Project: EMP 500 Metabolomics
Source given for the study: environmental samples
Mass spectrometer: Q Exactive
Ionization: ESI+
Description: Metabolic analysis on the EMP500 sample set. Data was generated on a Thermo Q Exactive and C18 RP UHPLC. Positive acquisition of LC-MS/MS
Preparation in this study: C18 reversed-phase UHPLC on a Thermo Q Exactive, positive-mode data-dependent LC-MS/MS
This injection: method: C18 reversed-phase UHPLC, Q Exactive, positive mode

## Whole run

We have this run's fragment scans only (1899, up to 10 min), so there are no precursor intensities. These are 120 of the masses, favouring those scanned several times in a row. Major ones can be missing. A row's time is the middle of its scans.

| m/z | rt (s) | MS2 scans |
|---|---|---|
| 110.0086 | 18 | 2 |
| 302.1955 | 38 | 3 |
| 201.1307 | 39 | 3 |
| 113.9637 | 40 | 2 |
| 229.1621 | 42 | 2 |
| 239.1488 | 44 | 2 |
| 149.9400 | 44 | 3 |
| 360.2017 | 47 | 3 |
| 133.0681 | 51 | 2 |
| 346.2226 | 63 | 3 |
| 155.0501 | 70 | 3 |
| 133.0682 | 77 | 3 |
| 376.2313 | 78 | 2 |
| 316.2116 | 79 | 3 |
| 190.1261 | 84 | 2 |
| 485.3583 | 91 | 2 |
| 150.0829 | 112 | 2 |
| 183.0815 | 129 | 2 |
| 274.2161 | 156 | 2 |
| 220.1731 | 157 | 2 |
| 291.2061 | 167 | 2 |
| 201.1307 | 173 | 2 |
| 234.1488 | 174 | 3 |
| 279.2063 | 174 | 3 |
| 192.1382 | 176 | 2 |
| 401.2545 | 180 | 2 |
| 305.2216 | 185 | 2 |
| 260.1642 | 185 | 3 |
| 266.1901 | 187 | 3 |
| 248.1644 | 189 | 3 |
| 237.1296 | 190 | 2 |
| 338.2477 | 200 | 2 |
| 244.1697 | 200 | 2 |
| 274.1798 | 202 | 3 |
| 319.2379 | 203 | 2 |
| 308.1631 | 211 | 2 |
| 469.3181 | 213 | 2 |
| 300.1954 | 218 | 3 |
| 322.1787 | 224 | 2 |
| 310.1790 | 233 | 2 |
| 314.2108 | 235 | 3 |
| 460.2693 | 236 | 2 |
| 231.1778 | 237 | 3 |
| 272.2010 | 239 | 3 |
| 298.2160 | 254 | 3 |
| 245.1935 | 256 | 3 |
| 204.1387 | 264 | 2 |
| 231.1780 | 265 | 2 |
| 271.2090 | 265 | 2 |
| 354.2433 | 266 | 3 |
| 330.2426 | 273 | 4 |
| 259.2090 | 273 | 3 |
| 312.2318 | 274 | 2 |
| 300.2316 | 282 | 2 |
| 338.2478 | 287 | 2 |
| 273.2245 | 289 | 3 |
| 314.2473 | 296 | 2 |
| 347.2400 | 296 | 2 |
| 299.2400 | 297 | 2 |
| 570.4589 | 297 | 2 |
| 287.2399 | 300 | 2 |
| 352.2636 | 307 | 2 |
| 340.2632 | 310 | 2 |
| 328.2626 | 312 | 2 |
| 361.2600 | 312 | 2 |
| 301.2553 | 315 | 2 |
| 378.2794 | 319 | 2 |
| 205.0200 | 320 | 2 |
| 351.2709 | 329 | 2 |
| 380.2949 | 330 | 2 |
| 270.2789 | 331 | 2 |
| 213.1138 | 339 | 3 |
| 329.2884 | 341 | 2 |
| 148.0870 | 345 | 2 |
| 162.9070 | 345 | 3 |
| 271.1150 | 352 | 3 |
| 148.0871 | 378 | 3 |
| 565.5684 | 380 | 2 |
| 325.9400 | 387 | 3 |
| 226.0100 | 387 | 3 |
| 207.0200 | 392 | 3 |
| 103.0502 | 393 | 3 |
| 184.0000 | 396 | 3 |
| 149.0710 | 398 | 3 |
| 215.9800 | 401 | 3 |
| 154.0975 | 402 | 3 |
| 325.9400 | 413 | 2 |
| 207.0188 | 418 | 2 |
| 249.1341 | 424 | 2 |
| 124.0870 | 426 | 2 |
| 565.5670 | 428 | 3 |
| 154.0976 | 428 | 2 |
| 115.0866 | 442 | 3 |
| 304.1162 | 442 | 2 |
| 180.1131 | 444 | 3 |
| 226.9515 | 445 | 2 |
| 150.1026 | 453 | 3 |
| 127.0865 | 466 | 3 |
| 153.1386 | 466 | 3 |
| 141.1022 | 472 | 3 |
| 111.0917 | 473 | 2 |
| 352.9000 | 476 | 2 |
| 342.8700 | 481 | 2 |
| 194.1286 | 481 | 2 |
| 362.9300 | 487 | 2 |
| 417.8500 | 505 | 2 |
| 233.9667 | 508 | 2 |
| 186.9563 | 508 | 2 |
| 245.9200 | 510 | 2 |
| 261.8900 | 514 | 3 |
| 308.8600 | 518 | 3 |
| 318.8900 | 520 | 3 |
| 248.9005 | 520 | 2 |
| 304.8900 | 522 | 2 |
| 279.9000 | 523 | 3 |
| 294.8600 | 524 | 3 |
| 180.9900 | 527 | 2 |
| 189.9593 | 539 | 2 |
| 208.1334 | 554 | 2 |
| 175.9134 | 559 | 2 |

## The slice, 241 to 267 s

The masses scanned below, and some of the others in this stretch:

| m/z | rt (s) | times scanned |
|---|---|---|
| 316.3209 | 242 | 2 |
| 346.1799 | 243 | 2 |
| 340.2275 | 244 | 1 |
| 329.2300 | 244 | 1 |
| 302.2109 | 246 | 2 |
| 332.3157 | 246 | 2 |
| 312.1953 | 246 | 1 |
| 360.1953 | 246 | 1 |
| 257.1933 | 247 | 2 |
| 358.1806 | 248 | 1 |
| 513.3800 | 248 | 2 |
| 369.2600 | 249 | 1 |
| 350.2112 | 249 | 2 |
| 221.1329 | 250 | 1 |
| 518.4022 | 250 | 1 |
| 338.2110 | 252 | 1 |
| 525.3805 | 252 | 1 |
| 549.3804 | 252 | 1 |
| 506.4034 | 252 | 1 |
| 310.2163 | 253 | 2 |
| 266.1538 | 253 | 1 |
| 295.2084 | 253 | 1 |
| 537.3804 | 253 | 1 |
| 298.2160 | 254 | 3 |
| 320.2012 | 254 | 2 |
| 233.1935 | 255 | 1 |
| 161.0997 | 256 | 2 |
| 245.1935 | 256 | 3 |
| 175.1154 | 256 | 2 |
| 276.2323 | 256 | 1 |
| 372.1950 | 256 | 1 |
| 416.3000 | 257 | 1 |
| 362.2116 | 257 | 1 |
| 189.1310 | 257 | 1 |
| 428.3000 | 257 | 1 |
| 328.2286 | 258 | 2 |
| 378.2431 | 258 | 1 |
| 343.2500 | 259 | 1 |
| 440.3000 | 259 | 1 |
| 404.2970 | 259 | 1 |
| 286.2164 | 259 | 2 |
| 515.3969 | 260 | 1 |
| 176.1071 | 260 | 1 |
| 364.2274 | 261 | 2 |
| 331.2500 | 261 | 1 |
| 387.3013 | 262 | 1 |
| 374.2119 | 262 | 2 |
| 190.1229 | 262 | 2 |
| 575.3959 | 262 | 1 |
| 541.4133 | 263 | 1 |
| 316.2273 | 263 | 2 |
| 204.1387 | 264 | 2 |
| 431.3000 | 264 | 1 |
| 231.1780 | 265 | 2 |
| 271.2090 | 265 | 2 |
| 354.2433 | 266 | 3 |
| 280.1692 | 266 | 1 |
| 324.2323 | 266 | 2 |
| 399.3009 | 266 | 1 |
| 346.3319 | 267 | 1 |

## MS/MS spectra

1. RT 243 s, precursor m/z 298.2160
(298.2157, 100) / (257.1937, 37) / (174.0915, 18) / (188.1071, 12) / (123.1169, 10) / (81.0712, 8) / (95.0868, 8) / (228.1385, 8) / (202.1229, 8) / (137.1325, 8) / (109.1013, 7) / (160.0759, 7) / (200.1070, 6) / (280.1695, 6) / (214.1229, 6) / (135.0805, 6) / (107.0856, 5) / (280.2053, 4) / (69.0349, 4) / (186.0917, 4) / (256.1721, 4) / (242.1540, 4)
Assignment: Likely formula C20H27NO ([M+H]+, ion C20H28NO+). Estimated probability 0.81.
Annotated peaks:
m/z 95.0868 C7H11+
m/z 107.0856 C8H11+
m/z 109.1013 C8H13+
m/z 123.1169 C9H15+
m/z 135.0805 C9H11O+
m/z 137.1325 C10H17+
m/z 160.0759 C10H10NO+
m/z 174.0915 C11H12NO+
m/z 186.0917 C12H12NO+
m/z 188.1071 C12H14NO+
m/z 200.1070 C13H14NO+
m/z 202.1229 C13H16NO+
m/z 214.1229 C14H16NO+
m/z 228.1385 C15H18NO+
m/z 242.1540 C16H20NO+
m/z 280.2053 C20H26N+
m/z 298.2157 C20H28NO+ (precursor)

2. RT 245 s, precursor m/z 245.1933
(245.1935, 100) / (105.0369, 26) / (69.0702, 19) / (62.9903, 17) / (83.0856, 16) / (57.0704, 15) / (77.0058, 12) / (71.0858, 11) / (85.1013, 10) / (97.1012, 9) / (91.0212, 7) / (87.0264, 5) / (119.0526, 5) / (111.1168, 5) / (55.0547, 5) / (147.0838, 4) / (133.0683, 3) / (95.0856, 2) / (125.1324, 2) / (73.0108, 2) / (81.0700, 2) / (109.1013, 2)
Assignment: Likely formula C14H28OS ([M+H]+, ion C14H29OS+). Estimated probability 0.80.
Annotated peaks:
m/z 55.0547 C4H7+
m/z 57.0704 C4H9+
m/z 62.9903 CH3OS+
m/z 69.0702 C5H9+
m/z 71.0858 C5H11+
m/z 73.0108 C3H5S+
m/z 77.0058 C2H5OS+
m/z 81.0700 C6H9+
m/z 83.0856 C6H11+
m/z 85.1013 C6H13+
m/z 87.0264 C4H7S+
m/z 91.0212 C3H7OS+
m/z 95.0856 C7H11+
m/z 97.1012 C7H13+
m/z 105.0369 C4H9OS+
m/z 109.1013 C8H13+
m/z 111.1168 C8H15+
m/z 119.0526 C5H11OS+
m/z 125.1324 C9H17+
m/z 133.0683 C6H13OS+
m/z 147.0838 C7H15OS+
m/z 245.1935 C14H29OS+ (precursor)

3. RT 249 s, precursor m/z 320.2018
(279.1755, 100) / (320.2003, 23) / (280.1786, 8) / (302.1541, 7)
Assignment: Ion formula probably C22H26NO+. Another ion of the same compound would help confirm this. Estimated probability 0.51.
Annotated peaks:
m/z 279.1755 C20H23O+
m/z 320.2003 C22H26NO+ (precursor)

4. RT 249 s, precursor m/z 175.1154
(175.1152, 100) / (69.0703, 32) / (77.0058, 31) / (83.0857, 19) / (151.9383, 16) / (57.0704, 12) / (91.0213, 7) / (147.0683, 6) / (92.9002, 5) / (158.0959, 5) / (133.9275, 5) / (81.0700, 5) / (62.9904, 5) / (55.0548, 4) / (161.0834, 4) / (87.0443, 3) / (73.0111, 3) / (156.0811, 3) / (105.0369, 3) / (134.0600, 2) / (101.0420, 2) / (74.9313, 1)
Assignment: Likely formula C9H18OS ([M+H]+, ion C9H19OS+). Estimated probability 0.76.
Annotated peaks:
m/z 55.0548 C4H7+
m/z 57.0704 C4H9+
m/z 62.9904 CH3OS+
m/z 69.0703 C5H9+
m/z 73.0111 C3H5S+
m/z 77.0058 C2H5OS+
m/z 81.0700 C6H9+
m/z 83.0857 C6H11+
m/z 91.0213 C3H7OS+
m/z 101.0420 C5H9S+
m/z 105.0369 C4H9OS+
m/z 175.1152 C9H19OS+ (precursor)

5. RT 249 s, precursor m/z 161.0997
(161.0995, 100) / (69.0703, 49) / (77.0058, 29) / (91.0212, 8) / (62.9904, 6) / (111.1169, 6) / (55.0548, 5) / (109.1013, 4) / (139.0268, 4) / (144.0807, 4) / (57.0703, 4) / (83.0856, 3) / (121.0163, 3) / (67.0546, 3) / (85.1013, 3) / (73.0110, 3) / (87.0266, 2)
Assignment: Likely formula C8H16OS ([M+H]+, ion C8H17OS+). Estimated probability 0.84.
Annotated peaks:
m/z 55.0548 C4H7+
m/z 57.0703 C4H9+
m/z 62.9904 CH3OS+
m/z 67.0546 C5H7+
m/z 69.0703 C5H9+
m/z 73.0110 C3H5S+
m/z 77.0058 C2H5OS+
m/z 83.0856 C6H11+
m/z 85.1013 C6H13+
m/z 87.0266 C4H7S+
m/z 91.0212 C3H7OS+
m/z 109.1013 C8H13+
m/z 111.1169 C8H15+
m/z 161.0995 C8H17OS+ (precursor)
Chance of each structure for C8H16OS [M+H]+:
1-sulfinyloctane, CCCCCCCC=S=O, p=0.22
3-butyl-1-oxido-2,3,4,5-tetrahydrothiophen-1-ium, CCCCC1CC[S+]([O-])C1, p=0.04
2,4,6-trimethylthiane 1-oxide, CC1CC(C)S(=O)C(C)C1, p=0.04
other, p=0.70

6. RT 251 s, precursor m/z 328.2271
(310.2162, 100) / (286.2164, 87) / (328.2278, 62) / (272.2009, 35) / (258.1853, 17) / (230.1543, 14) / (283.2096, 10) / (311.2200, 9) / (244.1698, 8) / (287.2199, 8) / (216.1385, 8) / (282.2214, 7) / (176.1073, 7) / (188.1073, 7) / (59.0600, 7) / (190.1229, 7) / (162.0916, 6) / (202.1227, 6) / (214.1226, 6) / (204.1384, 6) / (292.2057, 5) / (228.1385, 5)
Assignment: Composition C21H30NO2+; not identified further. Estimated probability 1.00.
Annotated peaks:
m/z 162.0916 C10H12NO+
m/z 176.1073 C11H14NO+
m/z 188.1073 C12H14NO+
m/z 190.1229 C12H16NO+
m/z 202.1227 C13H16NO+
m/z 204.1384 C13H18NO+
m/z 214.1226 C14H16NO+
m/z 216.1385 C14H18NO+
m/z 228.1385 C15H18NO+
m/z 230.1543 C15H20NO+
m/z 244.1698 C16H22NO+
m/z 258.1853 C17H24NO+
m/z 272.2009 C18H26NO+
m/z 282.2214 C20H28N+
m/z 286.2164 C19H28NO+
m/z 292.2057 C21H26N+
m/z 310.2162 C21H28NO+
m/z 328.2278 C21H30NO2+ (precursor)

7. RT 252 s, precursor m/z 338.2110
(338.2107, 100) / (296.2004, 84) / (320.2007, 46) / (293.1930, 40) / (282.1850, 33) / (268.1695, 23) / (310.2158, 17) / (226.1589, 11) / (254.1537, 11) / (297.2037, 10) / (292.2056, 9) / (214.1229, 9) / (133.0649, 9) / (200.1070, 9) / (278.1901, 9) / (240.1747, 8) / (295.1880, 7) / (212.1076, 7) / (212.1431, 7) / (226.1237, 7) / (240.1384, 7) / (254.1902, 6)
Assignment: Ion formula probably C22H28NO2+. Estimated probability 0.86.
Annotated peaks:
m/z 133.0649 C9H9O+
m/z 200.1070 C13H14NO+
m/z 212.1076 C14H14NO+
m/z 212.1431 C15H18N+
m/z 214.1229 C14H16NO+
m/z 226.1237 C15H16NO+
m/z 226.1589 C16H20N+
m/z 240.1384 C16H18NO+
m/z 240.1747 C17H22N+
m/z 254.1537 C17H20NO+
m/z 254.1902 C18H24N+
m/z 268.1695 C18H22NO+
m/z 278.1901 C20H24N+
m/z 282.1850 C19H24NO+
m/z 292.2056 C21H26N+
m/z 296.2004 C20H26NO+
m/z 310.2158 C21H28NO+
m/z 320.2007 C22H26NO+
m/z 338.2107 C22H28NO2+ (precursor)

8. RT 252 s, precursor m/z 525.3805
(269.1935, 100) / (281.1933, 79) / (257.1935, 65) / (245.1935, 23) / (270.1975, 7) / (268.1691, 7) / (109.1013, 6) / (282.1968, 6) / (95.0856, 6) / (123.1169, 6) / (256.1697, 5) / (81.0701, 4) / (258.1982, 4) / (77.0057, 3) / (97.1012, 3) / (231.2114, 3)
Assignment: Composition C30H53O7+; not identified further. A better scan would help confirm this. Much of the strong signal is not assigned to this ion.

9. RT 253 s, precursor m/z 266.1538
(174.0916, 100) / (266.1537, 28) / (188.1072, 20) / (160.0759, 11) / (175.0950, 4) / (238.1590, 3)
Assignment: Likely formula C18H19NO ([M+H]+, ion C18H20NO+). Estimated probability 0.95.
Annotated peaks:
m/z 160.0759 C10H10NO+
m/z 174.0916 C11H12NO+
m/z 188.1072 C12H14NO+
m/z 266.1537 C18H20NO+ (precursor)

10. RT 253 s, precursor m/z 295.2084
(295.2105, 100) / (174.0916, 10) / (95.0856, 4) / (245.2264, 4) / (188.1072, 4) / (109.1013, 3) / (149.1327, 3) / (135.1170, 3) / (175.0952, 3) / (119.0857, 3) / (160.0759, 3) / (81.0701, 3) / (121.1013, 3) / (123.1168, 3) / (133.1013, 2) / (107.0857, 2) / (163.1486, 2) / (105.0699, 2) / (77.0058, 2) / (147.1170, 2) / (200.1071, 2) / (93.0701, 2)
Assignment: Small ions: 163.1486 C12H19+, 149.1327 C11H17+, 147.1170 C11H15+, 135.1170 C10H15+, 133.1013 C10H13+, 123.1168 C9H15+, 121.1013 C9H13+, 119.0857 C9H11+, 109.1013 C8H13+, 107.0857 C8H11+, 105.0699 C8H9+, 95.0856 C7H11+, 93.0701 C7H9+, 81.0701 C6H9+.

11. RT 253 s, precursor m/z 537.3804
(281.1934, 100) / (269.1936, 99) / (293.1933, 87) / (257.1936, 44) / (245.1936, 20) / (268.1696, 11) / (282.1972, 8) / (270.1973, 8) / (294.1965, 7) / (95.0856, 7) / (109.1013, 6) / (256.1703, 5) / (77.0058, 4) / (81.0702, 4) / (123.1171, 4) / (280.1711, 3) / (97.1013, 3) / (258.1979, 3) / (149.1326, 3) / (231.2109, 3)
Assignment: The ion at 269.1936 would be the monomer if this is a proton-bound dimer. Small ions: 109.1013 C8H13+, 95.0856 C7H11+.

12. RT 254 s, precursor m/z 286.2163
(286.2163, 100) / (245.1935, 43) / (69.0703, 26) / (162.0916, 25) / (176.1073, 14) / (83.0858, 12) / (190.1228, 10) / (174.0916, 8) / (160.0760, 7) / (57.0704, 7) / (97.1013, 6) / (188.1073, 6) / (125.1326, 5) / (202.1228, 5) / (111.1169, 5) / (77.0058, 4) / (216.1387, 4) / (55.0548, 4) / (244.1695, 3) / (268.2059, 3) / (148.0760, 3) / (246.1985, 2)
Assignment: Composition C19H28NO+; not identified further. Estimated probability 0.98.
Annotated peaks:
m/z 55.0548 C4H7+
m/z 57.0704 C4H9+
m/z 69.0703 C5H9+
m/z 83.0858 C6H11+
m/z 97.1013 C7H13+
m/z 111.1169 C8H15+
m/z 125.1326 C9H17+
m/z 148.0760 C9H10NO+
m/z 160.0760 C10H10NO+
m/z 162.0916 C10H12NO+
m/z 174.0916 C11H12NO+
m/z 176.1073 C11H14NO+
m/z 188.1073 C12H14NO+
m/z 190.1228 C12H16NO+
m/z 202.1228 C13H16NO+
m/z 216.1387 C14H18NO+
m/z 244.1695 C16H22NO+
m/z 268.2059 C19H26N+
m/z 286.2163 C19H28NO+ (precursor)

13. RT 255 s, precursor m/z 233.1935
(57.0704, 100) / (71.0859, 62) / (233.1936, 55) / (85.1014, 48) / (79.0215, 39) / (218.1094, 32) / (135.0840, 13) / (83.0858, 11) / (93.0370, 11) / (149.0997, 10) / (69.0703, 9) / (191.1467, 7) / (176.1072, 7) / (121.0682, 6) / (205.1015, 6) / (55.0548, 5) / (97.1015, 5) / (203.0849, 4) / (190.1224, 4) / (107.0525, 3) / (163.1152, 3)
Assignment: Likely formula C13H28OS ([M+H]+, ion C13H29OS+). A better scan would help confirm this. Estimated probability 0.74.
Annotated peaks:
m/z 55.0548 C4H7+
m/z 57.0704 C4H9+
m/z 69.0703 C5H9+
m/z 71.0859 C5H11+
m/z 79.0215 C2H7OS+
m/z 83.0858 C6H11+
m/z 85.1014 C6H13+
m/z 93.0370 C3H9OS+
m/z 97.1015 C7H13+
m/z 121.0682 C5H13OS+
m/z 135.0840 C6H15OS+
m/z 149.0997 C7H17OS+
m/z 191.1467 C10H23OS+
m/z 233.1936 C13H29OS+ (precursor)

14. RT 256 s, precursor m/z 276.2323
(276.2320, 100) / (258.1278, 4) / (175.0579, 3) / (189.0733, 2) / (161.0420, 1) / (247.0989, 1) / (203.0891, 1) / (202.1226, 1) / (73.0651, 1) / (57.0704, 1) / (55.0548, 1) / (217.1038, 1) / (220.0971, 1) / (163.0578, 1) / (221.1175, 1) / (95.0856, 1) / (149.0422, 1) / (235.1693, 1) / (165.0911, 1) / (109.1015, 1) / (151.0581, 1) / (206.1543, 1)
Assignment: Small ions: 109.1015 C8H13+, 95.0856 C7H11+, 57.0704 C4H9+, 55.0548 C4H7+.

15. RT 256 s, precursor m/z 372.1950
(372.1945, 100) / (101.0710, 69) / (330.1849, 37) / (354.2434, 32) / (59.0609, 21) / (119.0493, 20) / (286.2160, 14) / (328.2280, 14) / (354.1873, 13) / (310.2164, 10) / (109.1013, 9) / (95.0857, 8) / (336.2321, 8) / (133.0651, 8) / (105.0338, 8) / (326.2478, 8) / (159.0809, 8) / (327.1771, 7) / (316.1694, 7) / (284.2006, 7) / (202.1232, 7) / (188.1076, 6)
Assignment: Ion formula probably C23H27NNaO2+. Another ion of the same compound would help confirm this.

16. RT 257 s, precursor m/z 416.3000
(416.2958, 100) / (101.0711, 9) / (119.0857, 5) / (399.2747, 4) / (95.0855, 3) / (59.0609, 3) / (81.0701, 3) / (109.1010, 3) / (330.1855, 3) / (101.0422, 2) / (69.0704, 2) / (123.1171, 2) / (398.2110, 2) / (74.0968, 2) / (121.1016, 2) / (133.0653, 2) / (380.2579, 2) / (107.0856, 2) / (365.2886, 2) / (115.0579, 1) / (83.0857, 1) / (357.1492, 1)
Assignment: Formula candidates: C21H39N5NaO2+ 0.14. Neutral losses: NH3 to 399.2747. Small ions: 123.1171 C9H15+, 121.1016 C9H13+, 119.0857 C9H11+, 109.1010 C8H13+, 107.0856 C8H11+, 101.0711 C4H9N2O+, 95.0855 C7H11+, 83.0857 C6H11+, 81.0701 C6H9+, 74.0968 C4H12N+, 69.0704 C5H9+, 59.0609 C2H7N2+.

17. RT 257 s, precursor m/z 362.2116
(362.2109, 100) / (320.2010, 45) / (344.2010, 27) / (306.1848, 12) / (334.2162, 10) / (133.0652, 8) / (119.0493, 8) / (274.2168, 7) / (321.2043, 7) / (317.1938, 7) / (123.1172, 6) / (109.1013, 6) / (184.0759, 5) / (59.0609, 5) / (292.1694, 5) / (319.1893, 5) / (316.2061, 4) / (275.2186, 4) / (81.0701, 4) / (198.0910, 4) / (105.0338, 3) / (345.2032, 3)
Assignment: Composition C24H28NO2+; not identified further. Estimated probability 0.97.
Annotated peaks:
m/z 81.0701 C6H9+
m/z 105.0338 C7H5O+
m/z 109.1013 C8H13+
m/z 119.0493 C8H7O+
m/z 123.1172 C9H15+
m/z 133.0652 C9H9O+
m/z 184.0759 C12H10NO+
m/z 198.0910 C13H12NO+
m/z 292.1694 C20H22NO+
m/z 306.1848 C21H24NO+
m/z 316.2061 C23H26N+
m/z 320.2010 C22H26NO+
m/z 334.2162 C23H28NO+
m/z 344.2010 C24H26NO+
m/z 362.2109 C24H28NO2+ (precursor)

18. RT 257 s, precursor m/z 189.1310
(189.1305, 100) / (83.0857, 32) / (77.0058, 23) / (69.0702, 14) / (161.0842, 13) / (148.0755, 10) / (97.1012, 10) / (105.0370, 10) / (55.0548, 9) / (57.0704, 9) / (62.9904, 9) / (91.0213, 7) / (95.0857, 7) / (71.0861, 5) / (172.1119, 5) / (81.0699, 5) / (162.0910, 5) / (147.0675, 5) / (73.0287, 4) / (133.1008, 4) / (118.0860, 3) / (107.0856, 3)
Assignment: Likely formula C10H20OS ([M+H]+, ion C10H21OS+). Estimated probability 0.87.
Annotated peaks:
m/z 55.0548 C4H7+
m/z 57.0704 C4H9+
m/z 62.9904 CH3OS+
m/z 69.0702 C5H9+
m/z 71.0861 C5H11+
m/z 77.0058 C2H5OS+
m/z 81.0699 C6H9+
m/z 83.0857 C6H11+
m/z 91.0213 C3H7OS+
m/z 95.0857 C7H11+
m/z 97.1012 C7H13+
m/z 105.0370 C4H9OS+
m/z 107.0856 C8H11+
m/z 189.1305 C10H21OS+ (precursor)

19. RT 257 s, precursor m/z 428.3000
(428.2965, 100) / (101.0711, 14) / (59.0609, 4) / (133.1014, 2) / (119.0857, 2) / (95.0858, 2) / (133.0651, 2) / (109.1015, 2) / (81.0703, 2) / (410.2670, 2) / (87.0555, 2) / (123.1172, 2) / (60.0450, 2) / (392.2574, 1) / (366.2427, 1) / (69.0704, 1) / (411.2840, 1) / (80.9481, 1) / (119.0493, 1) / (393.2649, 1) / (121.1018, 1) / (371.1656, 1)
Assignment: Small ions: 133.1014 C10H13+, 123.1172 C9H15+, 121.1018 C9H13+, 119.0857 C9H11+, 109.1015 C8H13+, 101.0711 C4H9N2O+, 95.0858 C7H11+, 87.0555 C3H7N2O+, 81.0703 C6H9+, 69.0704 C5H9+, 60.0450 C2H6NO+, 59.0609 C2H7N2+.

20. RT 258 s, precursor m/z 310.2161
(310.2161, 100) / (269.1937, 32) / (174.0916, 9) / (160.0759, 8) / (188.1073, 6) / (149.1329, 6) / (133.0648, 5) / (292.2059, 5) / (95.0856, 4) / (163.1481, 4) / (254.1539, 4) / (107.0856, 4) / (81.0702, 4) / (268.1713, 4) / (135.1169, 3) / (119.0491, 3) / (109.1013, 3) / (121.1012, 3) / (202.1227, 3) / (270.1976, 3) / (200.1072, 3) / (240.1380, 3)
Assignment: Ion formula probably C21H28NO+. Estimated probability 0.85.
Annotated peaks:
m/z 81.0702 C6H9+
m/z 95.0856 C7H11+
m/z 107.0856 C8H11+
m/z 109.1013 C8H13+
m/z 119.0491 C8H7O+
m/z 121.1012 C9H13+
m/z 133.0648 C9H9O+
m/z 135.1169 C10H15+
m/z 149.1329 C11H17+
m/z 160.0759 C10H10NO+
m/z 163.1481 C12H19+
m/z 174.0916 C11H12NO+
m/z 188.1073 C12H14NO+
m/z 200.1072 C13H14NO+
m/z 202.1227 C13H16NO+
m/z 240.1380 C16H18NO+
m/z 254.1539 C17H20NO+
m/z 268.1713 C18H22NO+
m/z 292.2059 C21H26N+
m/z 310.2161 C21H28NO+ (precursor)

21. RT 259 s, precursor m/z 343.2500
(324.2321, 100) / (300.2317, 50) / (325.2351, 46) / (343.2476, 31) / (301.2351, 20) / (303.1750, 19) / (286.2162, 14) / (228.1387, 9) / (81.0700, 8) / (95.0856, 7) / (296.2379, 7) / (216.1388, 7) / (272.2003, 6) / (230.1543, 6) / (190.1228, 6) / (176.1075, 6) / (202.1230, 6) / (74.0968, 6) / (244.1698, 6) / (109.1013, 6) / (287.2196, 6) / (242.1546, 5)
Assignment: Likely formula C19H34O5 ([M+H]+, ion C19H35O5+). A better scan would help confirm this. Estimated probability 0.73.
Annotated peaks:
m/z 81.0700 C6H9+
m/z 95.0856 C7H11+
m/z 109.1013 C8H13+
m/z 324.2321 C19H32O4+•
m/z 343.2476 C19H35O5+ (precursor)

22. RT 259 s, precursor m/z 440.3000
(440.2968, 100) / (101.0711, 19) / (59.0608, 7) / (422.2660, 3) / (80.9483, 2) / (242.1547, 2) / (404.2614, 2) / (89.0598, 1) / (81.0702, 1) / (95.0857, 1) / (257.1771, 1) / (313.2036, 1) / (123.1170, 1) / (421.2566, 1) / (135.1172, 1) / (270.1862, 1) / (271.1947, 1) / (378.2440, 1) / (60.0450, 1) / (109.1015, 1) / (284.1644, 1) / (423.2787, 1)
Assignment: Small ions: 135.1172 C10H15+, 123.1170 C9H15+, 101.0711 C4H9N2O+, 95.0857 C7H11+, 89.0598 C4H9O2+, 81.0702 C6H9+, 60.0450 C2H6NO+, 59.0608 C2H7N2+.

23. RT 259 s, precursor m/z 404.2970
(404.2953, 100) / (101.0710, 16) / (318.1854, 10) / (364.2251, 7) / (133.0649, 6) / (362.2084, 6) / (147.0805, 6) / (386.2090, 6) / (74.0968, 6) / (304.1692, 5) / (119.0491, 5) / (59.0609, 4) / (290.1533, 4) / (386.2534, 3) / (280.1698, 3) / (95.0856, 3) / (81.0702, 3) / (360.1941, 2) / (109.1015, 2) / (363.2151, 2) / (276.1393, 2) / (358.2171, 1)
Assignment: Small ions: 109.1015 C8H13+, 101.0710 C4H9N2O+, 95.0856 C7H11+, 81.0702 C6H9+, 74.0968 C4H12N+, 59.0609 C2H7N2+.

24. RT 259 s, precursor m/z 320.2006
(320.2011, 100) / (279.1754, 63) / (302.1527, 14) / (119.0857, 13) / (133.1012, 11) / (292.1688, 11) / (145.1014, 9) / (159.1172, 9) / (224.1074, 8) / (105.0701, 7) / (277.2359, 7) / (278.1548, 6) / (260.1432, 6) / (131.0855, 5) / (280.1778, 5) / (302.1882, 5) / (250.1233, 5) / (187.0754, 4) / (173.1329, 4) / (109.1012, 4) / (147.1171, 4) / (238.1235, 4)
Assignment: Ion formula probably C20H27NNaO+. Another ion of the same compound would help confirm this. Estimated probability 0.66.
Annotated peaks:
m/z 105.0701 C8H9+
m/z 109.1012 C8H13+
m/z 119.0857 C9H11+
m/z 131.0855 C10H11+
m/z 133.1012 C10H13+
m/z 145.1014 C11H13+
m/z 147.1171 C11H15+
m/z 159.1172 C12H15+
m/z 173.1329 C13H17+
m/z 260.1432 C17H19NNa+
m/z 279.1754 C20H23O+
m/z 292.1688 C18H23NNaO+
m/z 302.1882 C20H25NNa+
m/z 320.2011 C20H27NNaO+ (precursor)

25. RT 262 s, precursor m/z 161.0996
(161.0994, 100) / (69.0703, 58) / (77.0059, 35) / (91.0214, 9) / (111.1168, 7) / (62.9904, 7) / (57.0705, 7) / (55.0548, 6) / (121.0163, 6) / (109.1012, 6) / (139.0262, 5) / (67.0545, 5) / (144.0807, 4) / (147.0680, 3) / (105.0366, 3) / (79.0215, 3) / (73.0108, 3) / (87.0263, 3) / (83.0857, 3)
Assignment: Likely formula C8H16OS ([M+H]+, ion C8H17OS+). Estimated probability 0.85.
Annotated peaks:
m/z 55.0548 C4H7+
m/z 57.0705 C4H9+
m/z 62.9904 CH3OS+
m/z 67.0545 C5H7+
m/z 69.0703 C5H9+
m/z 73.0108 C3H5S+
m/z 77.0059 C2H5OS+
m/z 79.0215 C2H7OS+
m/z 83.0857 C6H11+
m/z 87.0263 C4H7S+
m/z 91.0214 C3H7OS+
m/z 105.0366 C4H9OS+
m/z 109.1012 C8H13+
m/z 111.1168 C8H15+
m/z 161.0994 C8H17OS+ (precursor)
Chance of each structure for C8H16OS [M+H]+:
1-sulfinyloctane, CCCCCCCC=S=O, p=0.22
3-butyl-1-oxido-2,3,4,5-tetrahydrothiophen-1-ium, CCCCC1CC[S+]([O-])C1, p=0.04
2,4,6-trimethylthiane 1-oxide, CC1CC(C)S(=O)C(C)C1, p=0.04
other, p=0.70

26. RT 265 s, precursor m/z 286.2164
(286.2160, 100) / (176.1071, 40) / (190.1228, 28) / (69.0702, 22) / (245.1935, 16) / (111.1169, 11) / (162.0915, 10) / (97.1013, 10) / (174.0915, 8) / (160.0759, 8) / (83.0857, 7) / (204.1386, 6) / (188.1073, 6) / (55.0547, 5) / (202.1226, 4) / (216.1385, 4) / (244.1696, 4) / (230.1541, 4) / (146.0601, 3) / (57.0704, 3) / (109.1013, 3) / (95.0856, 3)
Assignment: Composition C19H28NO+; not identified further. Estimated probability 0.98.
Annotated peaks:
m/z 55.0547 C4H7+
m/z 57.0704 C4H9+
m/z 69.0702 C5H9+
m/z 83.0857 C6H11+
m/z 95.0856 C7H11+
m/z 97.1013 C7H13+
m/z 109.1013 C8H13+
m/z 111.1169 C8H15+
m/z 146.0601 C9H8NO+
m/z 160.0759 C10H10NO+
m/z 162.0915 C10H12NO+
m/z 174.0915 C11H12NO+
m/z 176.1071 C11H14NO+
m/z 188.1073 C12H14NO+
m/z 190.1228 C12H16NO+
m/z 202.1226 C13H16NO+
m/z 204.1386 C13H18NO+
m/z 216.1385 C14H18NO+
m/z 230.1541 C15H20NO+
m/z 244.1696 C16H22NO+
m/z 286.2160 C19H28NO+ (precursor)

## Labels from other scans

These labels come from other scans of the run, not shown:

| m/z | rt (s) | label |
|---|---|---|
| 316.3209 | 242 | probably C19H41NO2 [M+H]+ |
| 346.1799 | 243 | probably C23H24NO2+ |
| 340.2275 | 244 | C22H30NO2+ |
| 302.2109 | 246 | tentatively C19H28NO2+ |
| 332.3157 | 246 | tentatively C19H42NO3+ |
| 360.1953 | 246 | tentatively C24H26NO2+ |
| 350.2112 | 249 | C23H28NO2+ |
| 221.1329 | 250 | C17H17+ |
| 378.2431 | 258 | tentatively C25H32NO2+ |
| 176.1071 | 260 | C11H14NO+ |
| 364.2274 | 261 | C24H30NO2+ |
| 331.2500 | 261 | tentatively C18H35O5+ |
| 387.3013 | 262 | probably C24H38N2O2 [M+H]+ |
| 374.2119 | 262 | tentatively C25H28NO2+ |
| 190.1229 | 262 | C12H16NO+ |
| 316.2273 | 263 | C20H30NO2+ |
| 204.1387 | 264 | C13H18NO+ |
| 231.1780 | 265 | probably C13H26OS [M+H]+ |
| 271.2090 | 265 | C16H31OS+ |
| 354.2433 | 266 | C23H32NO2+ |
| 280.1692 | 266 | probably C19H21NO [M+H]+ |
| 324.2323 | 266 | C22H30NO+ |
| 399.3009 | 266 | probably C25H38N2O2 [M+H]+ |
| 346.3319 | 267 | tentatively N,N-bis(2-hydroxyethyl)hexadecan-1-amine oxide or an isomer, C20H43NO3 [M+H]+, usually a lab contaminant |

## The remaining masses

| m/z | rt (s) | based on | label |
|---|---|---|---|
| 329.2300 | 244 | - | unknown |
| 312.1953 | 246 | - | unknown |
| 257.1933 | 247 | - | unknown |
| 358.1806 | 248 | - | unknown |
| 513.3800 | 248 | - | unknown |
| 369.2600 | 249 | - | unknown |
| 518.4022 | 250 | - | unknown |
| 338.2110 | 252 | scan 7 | tentatively C22H28NO2+ |
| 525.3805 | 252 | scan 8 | probably C30H53O7+ (the spectrum may be mixed) |
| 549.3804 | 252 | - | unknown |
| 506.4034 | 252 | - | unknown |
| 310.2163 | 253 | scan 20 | tentatively C21H28NO+ |
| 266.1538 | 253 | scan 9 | probably C18H19NO [M+H]+ |
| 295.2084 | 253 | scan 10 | unknown |
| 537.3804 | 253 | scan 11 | unknown |
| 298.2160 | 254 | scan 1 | probably C20H27NO [M+H]+ |
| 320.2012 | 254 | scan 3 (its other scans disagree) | tentatively C22H26NO+ |
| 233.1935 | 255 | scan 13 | probably C13H28OS [M+H]+ |
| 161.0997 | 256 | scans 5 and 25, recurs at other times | probably C8H16OS [M+H]+ (perhaps background, or a peak's tail) |
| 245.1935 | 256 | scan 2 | probably C14H28OS [M+H]+ |
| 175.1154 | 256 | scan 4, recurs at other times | probably C9H18OS [M+H]+ (perhaps background, or a peak's tail) |
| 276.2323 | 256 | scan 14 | unknown |
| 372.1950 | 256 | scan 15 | tentatively C23H27NNaO2+ |
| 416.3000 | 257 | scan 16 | unknown |
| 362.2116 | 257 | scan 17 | C24H28NO2+ |
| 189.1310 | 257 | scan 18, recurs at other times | probably C10H20OS [M+H]+ (perhaps background, or a peak's tail) |
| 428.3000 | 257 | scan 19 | unknown |
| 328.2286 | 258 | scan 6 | C21H30NO2+ |
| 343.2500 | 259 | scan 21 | probably C19H34O5 [M+H]+ |
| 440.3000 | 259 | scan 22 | unknown |
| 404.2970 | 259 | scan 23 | unknown |
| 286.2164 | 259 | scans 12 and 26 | C19H28NO+ |
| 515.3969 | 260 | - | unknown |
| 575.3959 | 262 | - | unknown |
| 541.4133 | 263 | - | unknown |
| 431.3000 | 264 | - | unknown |